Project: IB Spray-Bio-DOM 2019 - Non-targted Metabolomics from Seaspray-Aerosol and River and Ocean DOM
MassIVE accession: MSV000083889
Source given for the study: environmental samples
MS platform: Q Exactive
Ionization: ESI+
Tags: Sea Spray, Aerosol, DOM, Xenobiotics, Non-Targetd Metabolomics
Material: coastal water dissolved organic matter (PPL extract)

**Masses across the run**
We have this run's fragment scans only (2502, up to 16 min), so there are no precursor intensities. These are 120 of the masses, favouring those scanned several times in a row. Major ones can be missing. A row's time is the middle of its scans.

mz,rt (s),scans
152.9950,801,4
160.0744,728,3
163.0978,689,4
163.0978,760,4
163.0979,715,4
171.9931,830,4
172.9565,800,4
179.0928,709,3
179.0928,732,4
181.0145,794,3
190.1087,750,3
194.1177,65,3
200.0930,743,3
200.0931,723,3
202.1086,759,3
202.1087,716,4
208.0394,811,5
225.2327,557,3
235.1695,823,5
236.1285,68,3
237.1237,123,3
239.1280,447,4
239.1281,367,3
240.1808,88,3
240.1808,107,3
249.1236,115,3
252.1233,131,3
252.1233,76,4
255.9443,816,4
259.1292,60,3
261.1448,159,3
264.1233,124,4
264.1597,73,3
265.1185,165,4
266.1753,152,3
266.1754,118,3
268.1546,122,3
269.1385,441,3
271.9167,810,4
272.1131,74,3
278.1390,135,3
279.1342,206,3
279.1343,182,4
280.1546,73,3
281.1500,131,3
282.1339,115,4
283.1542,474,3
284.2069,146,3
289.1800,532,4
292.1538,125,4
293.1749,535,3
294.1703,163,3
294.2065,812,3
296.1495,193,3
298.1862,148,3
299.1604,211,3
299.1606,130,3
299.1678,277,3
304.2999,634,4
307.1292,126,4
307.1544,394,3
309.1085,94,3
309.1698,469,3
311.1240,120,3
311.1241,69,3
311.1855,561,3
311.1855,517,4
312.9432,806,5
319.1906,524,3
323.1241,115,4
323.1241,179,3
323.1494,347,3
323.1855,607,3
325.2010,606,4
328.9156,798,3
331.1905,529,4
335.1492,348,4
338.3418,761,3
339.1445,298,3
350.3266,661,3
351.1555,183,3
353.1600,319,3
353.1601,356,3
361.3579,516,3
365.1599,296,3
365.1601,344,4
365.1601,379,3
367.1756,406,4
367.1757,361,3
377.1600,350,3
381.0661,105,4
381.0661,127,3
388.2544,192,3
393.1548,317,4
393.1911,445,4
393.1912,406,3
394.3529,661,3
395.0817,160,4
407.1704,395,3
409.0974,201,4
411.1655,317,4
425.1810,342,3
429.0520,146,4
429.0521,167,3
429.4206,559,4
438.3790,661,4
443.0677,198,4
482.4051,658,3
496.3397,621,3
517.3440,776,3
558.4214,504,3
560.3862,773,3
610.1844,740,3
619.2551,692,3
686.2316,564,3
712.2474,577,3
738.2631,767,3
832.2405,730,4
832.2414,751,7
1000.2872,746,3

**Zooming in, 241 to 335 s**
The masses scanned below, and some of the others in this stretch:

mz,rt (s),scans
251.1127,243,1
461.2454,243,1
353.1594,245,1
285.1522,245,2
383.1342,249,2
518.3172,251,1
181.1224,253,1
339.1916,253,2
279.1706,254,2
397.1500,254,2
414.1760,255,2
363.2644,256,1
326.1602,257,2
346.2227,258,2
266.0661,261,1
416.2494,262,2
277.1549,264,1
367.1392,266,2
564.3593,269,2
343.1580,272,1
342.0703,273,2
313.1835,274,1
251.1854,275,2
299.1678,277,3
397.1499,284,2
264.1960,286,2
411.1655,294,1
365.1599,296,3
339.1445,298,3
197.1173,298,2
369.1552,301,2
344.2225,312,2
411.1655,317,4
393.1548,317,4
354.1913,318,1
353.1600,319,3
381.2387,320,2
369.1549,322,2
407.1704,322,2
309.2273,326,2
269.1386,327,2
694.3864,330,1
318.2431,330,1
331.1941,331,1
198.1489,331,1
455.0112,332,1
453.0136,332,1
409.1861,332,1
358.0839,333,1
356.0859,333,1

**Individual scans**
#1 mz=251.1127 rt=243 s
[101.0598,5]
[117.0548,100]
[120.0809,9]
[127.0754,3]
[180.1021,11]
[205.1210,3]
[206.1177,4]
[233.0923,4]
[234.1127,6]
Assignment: Assigned product ions: 117.0548 C5H9O3+, 101.0598 C5H9O2+. Best ion formula, uncertain: C10H19O7+. (p = 0.52)

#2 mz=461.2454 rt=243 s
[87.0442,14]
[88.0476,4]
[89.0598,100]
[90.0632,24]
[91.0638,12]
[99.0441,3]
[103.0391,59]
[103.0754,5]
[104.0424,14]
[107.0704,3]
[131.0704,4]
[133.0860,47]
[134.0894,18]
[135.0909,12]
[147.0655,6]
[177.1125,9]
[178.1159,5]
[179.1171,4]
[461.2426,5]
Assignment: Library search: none. No formula scored well. Fragments with one fitting formula: 147.0655 C6H11O4+, 133.0860 C6H13O3+, 103.0391 C4H7O3+, 89.0598 C4H9O2+, 87.0442 C4H7O2+.

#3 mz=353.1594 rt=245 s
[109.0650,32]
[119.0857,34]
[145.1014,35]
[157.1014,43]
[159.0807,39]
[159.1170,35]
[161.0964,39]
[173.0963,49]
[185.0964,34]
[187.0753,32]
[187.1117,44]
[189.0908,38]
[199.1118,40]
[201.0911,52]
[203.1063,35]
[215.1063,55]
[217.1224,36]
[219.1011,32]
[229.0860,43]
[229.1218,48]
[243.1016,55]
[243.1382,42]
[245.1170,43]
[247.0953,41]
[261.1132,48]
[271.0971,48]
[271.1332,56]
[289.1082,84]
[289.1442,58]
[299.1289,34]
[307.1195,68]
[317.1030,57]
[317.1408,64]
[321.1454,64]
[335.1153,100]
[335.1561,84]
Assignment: Fragment formulas: 289.1442 C17H21O4+, 289.1082 C16H17O5+, 271.1332 C17H19O3+. Likely formula C18H24O7 ([M+H]+, ion C18H25O7+). (p = 0.96)

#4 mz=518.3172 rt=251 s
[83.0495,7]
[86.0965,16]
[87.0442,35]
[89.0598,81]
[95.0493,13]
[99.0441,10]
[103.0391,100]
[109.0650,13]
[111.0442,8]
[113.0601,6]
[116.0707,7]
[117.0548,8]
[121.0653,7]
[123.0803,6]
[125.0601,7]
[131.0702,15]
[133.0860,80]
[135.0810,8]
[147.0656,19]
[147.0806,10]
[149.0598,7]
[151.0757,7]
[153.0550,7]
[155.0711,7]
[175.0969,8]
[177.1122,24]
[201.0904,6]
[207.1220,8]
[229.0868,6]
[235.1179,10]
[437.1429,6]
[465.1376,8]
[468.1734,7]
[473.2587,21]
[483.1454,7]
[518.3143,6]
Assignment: Fragment formulas: 103.0391 C4H7O3+, 89.0598 C4H9O2+. Likely formula C22H44O12 ([M+NH4]+, ion C22H48NO12+). (p = 0.88). Likely class: Carboxylic acids and derivatives.
Possible structures for C22H44O12 [M+NH4]+ (probability): CCOC(=O)COCCOCCOCCOCCOCCOCCOCCOCCOCCO (in silico), p=20%; COC(=O)CCOCCOCCOCCOCCOCCOCCOCCOCCOCCO, p=3%; none of these, p=77%

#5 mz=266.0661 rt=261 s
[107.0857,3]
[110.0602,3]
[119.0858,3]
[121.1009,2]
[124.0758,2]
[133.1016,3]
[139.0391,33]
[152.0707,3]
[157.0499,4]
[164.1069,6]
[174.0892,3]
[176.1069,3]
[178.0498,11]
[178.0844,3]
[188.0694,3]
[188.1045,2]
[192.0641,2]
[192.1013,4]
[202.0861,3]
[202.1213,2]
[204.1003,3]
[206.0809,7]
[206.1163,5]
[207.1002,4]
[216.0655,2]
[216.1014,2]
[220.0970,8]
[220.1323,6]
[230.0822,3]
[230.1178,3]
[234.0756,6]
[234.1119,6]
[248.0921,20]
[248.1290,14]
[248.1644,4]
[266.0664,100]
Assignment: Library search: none. No formula scored well. Fragments with one fitting formula: 157.0499 C7H9O4+, 152.0707 C8H10NO2+, 139.0391 C7H7O3+, 110.0602 C6H8NO+, 107.0857 C8H11+.

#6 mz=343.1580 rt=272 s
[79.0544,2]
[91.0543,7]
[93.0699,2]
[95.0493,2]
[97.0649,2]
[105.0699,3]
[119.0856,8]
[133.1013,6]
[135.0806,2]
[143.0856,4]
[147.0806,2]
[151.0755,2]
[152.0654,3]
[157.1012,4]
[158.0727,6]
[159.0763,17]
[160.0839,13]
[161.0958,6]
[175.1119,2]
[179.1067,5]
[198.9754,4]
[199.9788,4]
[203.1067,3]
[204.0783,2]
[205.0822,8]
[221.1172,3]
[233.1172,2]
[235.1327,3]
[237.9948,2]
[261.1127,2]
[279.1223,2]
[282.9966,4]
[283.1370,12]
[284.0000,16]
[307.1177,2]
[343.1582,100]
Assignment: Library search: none. No formula scored well. Mass differences fit C2H4O2 to 283.1370. Fragments with one fitting formula: 161.0958 C11H13O+, 159.0763 C6H11N2O3+, 133.1013 C10H13+, 119.0856 C9H11+, 91.0543 C7H7+.

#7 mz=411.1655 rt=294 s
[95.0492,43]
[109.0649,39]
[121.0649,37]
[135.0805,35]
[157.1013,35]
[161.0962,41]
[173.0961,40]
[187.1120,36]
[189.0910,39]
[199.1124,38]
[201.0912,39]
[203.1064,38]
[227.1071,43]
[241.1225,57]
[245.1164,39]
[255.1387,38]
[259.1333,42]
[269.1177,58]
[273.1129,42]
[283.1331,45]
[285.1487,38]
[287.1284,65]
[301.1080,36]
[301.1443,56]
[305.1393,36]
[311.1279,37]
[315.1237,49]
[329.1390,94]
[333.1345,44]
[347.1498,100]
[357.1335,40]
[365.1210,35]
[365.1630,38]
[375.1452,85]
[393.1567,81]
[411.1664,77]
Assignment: Fragment formulas: 347.1498 C19H23O6+, 329.1390 C19H21O5+. Tentatively Bruceine D, CC1=CC(=O)C(O)C2(C)C1CC1OC(=O)C(O)C3(O)C4(C)OCC13C2C(O)C4O or a related isomer (C20H26O9, [M+H]+). (p = 0.69)

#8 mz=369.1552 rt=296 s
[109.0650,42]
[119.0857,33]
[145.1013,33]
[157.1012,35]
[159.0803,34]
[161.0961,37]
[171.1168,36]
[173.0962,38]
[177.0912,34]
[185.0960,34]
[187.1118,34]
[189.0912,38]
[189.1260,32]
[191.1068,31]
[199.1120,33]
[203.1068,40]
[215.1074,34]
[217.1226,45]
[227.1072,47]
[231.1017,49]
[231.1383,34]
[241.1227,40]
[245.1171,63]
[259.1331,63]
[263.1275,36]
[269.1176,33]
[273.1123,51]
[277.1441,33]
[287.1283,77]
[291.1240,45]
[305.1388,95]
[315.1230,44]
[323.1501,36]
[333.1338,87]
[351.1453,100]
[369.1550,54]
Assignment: Fragments: 333.1338 C18H21O6+, 305.1388 C17H21O5+. Likely formula C18H24O8 ([M+H]+, ion C18H25O8+). (p = 0.96)

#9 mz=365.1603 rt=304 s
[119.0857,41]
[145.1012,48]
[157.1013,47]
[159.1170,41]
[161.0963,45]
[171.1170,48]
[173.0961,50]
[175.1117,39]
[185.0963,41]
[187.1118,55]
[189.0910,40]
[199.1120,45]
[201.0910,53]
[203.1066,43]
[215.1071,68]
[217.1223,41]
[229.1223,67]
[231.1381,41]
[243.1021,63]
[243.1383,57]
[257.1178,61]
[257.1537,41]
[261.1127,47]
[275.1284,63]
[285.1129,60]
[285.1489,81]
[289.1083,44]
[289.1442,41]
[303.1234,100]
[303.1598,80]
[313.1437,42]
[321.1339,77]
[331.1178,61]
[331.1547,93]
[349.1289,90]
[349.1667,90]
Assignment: Peaks explained: 349.1289 C18H21O7+, 303.1234 C17H19O5+. Best ion formula, uncertain: C19H25O7+. (p = 0.64)

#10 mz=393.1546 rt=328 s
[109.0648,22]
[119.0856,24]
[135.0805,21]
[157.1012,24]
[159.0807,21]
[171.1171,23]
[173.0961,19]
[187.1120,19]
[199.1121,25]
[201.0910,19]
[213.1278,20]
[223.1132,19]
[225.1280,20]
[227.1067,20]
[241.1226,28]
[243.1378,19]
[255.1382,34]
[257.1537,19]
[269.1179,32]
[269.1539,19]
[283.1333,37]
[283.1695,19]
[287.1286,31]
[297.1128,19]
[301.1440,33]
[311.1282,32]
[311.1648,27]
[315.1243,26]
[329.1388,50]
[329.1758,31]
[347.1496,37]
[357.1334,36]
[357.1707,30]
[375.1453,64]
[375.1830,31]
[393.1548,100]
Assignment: Assigned ions: 357.1334 C20H21O6+, 347.1496 C19H23O6+, 329.1388 C19H21O5+, 283.1333 C18H19O3+. Ion formula C20H25O8+; adduct and structure open. (p = 1.00)

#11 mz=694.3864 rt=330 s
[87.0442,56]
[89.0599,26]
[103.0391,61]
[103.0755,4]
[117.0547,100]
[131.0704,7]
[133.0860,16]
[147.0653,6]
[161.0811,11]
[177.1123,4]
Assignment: Assigned ions: 117.0547 C5H9O3+, 103.0391 C4H7O3+. Tentatively COC(=O)COCCOCCOCCOCCOCCOCCOCCOCCOCCOCCOCCOCCOCC(=O)O (C29H56O17, [M+NH4]+). (p = 0.62). Likely class: Carboxylic acids and derivatives.
Possible structures for C29H56O17 [M+NH4]+ (probability): COC(=O)COCCOCCOCCOCCOCCOCCOCCOCCOCCOCCOCCOCCOCC(=O)O, p=62%; none of these, p=38%

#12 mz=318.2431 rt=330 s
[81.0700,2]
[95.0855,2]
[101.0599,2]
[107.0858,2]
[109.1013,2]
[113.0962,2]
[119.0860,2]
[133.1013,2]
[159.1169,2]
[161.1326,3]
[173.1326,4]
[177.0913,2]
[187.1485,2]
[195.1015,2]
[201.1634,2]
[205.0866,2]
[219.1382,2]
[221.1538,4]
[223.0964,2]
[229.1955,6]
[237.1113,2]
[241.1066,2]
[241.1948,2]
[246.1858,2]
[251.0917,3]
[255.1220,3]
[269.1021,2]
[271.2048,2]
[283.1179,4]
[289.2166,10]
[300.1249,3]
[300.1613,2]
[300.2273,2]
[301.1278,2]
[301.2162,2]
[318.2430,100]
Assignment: Peaks explained: 289.2166 C19H29O2+, 229.1955 C17H25+, 221.1538 C14H21O2+. Likely formula C20H31NO2 ([M+H]+, ion C20H32NO2+). (p = 0.77)

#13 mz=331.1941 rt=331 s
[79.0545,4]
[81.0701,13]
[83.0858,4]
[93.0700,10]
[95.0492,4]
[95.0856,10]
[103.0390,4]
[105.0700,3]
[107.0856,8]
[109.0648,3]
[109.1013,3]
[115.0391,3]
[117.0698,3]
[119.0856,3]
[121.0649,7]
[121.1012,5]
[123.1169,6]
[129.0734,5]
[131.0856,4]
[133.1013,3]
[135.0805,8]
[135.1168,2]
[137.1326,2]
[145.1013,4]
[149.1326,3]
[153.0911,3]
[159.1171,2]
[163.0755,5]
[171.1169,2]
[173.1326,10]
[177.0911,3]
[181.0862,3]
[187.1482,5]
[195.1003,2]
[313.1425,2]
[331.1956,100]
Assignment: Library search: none. Formula candidates: C17H31O4S+, score 0.68. Top candidate: [M+H]+ of C17H30O4S. Assuming C17H31O4S+: assigned ions: 173.1326 C13H17+, 93.0700 C7H9+, 81.0701 C6H9+.

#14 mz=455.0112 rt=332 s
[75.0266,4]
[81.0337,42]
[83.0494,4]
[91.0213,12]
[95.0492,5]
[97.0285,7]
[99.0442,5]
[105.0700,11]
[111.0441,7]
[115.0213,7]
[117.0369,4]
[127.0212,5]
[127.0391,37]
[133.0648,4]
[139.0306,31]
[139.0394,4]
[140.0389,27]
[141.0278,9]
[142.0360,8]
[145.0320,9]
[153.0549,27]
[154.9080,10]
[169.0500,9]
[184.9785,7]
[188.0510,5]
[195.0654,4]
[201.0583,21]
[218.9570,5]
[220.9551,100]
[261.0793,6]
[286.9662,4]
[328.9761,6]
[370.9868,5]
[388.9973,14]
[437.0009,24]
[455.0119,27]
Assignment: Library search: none. No formula scored well. Mass differences fit H2O to 437.0009. Fragments with one fitting formula: 169.0500 C8H9O4+, 153.0549 C8H9O3+, 127.0391 C6H7O3+, 105.0700 C8H9+, 81.0337 C5H5O+.

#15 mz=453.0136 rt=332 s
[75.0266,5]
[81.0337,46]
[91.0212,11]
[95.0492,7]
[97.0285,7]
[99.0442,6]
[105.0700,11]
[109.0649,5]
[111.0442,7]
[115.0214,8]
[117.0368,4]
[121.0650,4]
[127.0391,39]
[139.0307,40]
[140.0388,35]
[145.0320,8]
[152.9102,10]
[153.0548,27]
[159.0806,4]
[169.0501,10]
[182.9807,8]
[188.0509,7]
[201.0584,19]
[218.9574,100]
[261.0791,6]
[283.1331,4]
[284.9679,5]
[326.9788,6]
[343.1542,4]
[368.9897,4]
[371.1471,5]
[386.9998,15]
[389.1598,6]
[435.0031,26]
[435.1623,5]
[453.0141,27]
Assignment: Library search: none. No formula scored well. Mass differences fit H2O to 435.0031. Fragments with one fitting formula: 169.0501 C8H9O4+, 153.0548 C8H9O3+, 127.0391 C6H7O3+, 105.0700 C8H9+, 81.0337 C5H5O+.

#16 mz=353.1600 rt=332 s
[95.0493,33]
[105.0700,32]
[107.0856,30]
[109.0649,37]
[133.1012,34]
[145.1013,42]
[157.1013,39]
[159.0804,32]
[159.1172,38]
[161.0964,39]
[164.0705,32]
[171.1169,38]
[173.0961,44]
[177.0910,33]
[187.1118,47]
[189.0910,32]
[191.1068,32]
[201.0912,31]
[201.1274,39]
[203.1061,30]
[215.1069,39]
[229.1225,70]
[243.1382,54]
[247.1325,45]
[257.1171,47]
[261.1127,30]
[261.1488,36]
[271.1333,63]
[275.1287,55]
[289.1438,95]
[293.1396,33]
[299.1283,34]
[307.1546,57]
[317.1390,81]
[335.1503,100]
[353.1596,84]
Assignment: Fragment formulas: 317.1390 C18H21O5+, 289.1438 C17H21O4+, 229.1225 C15H17O2+. Likely formula C18H24O7 ([M+H]+, ion C18H25O7+). (p = 0.97)

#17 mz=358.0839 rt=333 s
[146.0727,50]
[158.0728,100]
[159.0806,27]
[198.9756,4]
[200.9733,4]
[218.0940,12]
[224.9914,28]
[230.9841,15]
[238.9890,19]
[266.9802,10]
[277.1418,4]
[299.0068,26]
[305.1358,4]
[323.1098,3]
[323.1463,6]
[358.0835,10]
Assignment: Likely calcium adduct ion: CaC10H24NO8S+. (p = 0.54)

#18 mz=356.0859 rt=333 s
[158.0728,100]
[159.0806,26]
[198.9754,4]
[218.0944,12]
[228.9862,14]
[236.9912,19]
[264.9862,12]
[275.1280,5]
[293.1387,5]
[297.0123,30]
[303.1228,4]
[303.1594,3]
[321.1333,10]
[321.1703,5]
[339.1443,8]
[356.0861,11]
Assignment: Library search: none. Formula candidates: C16H23BrNO3+, score 0.14. Mass differences fit C3H9N to 297.0123.

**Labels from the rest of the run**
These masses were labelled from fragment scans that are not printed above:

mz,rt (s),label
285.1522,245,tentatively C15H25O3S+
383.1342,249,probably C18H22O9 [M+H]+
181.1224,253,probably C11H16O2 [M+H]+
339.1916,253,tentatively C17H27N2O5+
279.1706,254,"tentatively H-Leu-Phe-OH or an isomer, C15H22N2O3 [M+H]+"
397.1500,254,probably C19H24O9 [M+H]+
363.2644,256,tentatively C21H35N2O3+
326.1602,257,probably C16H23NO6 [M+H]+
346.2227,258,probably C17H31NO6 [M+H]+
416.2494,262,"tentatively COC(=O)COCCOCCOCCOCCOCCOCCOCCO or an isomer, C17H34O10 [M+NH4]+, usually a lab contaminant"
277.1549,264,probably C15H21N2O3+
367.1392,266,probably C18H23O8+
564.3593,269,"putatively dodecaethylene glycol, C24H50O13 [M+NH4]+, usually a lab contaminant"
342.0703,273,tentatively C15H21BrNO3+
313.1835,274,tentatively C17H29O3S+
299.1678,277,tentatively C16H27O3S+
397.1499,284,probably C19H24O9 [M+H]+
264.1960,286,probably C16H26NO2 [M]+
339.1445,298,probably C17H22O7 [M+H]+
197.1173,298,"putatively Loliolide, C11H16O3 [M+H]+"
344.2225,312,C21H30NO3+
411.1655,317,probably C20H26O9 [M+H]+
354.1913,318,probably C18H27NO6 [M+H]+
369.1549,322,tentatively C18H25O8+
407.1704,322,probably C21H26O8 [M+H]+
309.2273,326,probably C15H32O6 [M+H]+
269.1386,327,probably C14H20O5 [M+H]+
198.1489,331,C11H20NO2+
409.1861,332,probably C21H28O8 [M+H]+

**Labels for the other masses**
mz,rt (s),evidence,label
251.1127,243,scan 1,tentatively C10H19O7+
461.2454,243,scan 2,unknown
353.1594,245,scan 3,probably C18H24O7 [M+H]+
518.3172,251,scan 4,"probably C22H44O12 [M+NH4]+, in a PEG-type series, so probably a contaminant"
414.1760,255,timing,probably [M+NH4]+ of the molecule that gives 397.1500 (C19H24O9)
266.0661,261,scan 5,unknown
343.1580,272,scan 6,unknown
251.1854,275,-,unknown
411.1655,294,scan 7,"tentatively Bruceine D or an isomer, C20H26O9 [M+H]+"
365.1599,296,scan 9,tentatively C19H25O7+
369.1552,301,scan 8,probably C18H24O8 [M+H]+
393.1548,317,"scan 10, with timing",probably [M+H-H2O]+ of the molecule that gives 411.1655 (C20H26O9)
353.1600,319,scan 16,probably C18H24O7 [M+H]+
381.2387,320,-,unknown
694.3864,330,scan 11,"tentatively COC(=O)COCCOCCOCCOCCOCCOCCOCCOCCOCCOCCOCCOCCOCC(=O)O, C29H56O17 [M+NH4]+, usually a lab contaminant"
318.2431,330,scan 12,probably C20H31NO2 [M+H]+
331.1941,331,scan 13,unknown
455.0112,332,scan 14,unknown
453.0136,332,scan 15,unknown
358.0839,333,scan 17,probably a calcium adduct ion
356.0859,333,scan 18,unknown

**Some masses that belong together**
- At 254 s, 2 masses probably come from one molecule, C19H24O9: 397.1500 [M+H]+ and 414.1760 [M+NH4]+.
- At 317 s, 2 masses probably come from one molecule, C20H26O9: 411.1655 [M+H]+ and 393.1548 [M+H-H2O]+.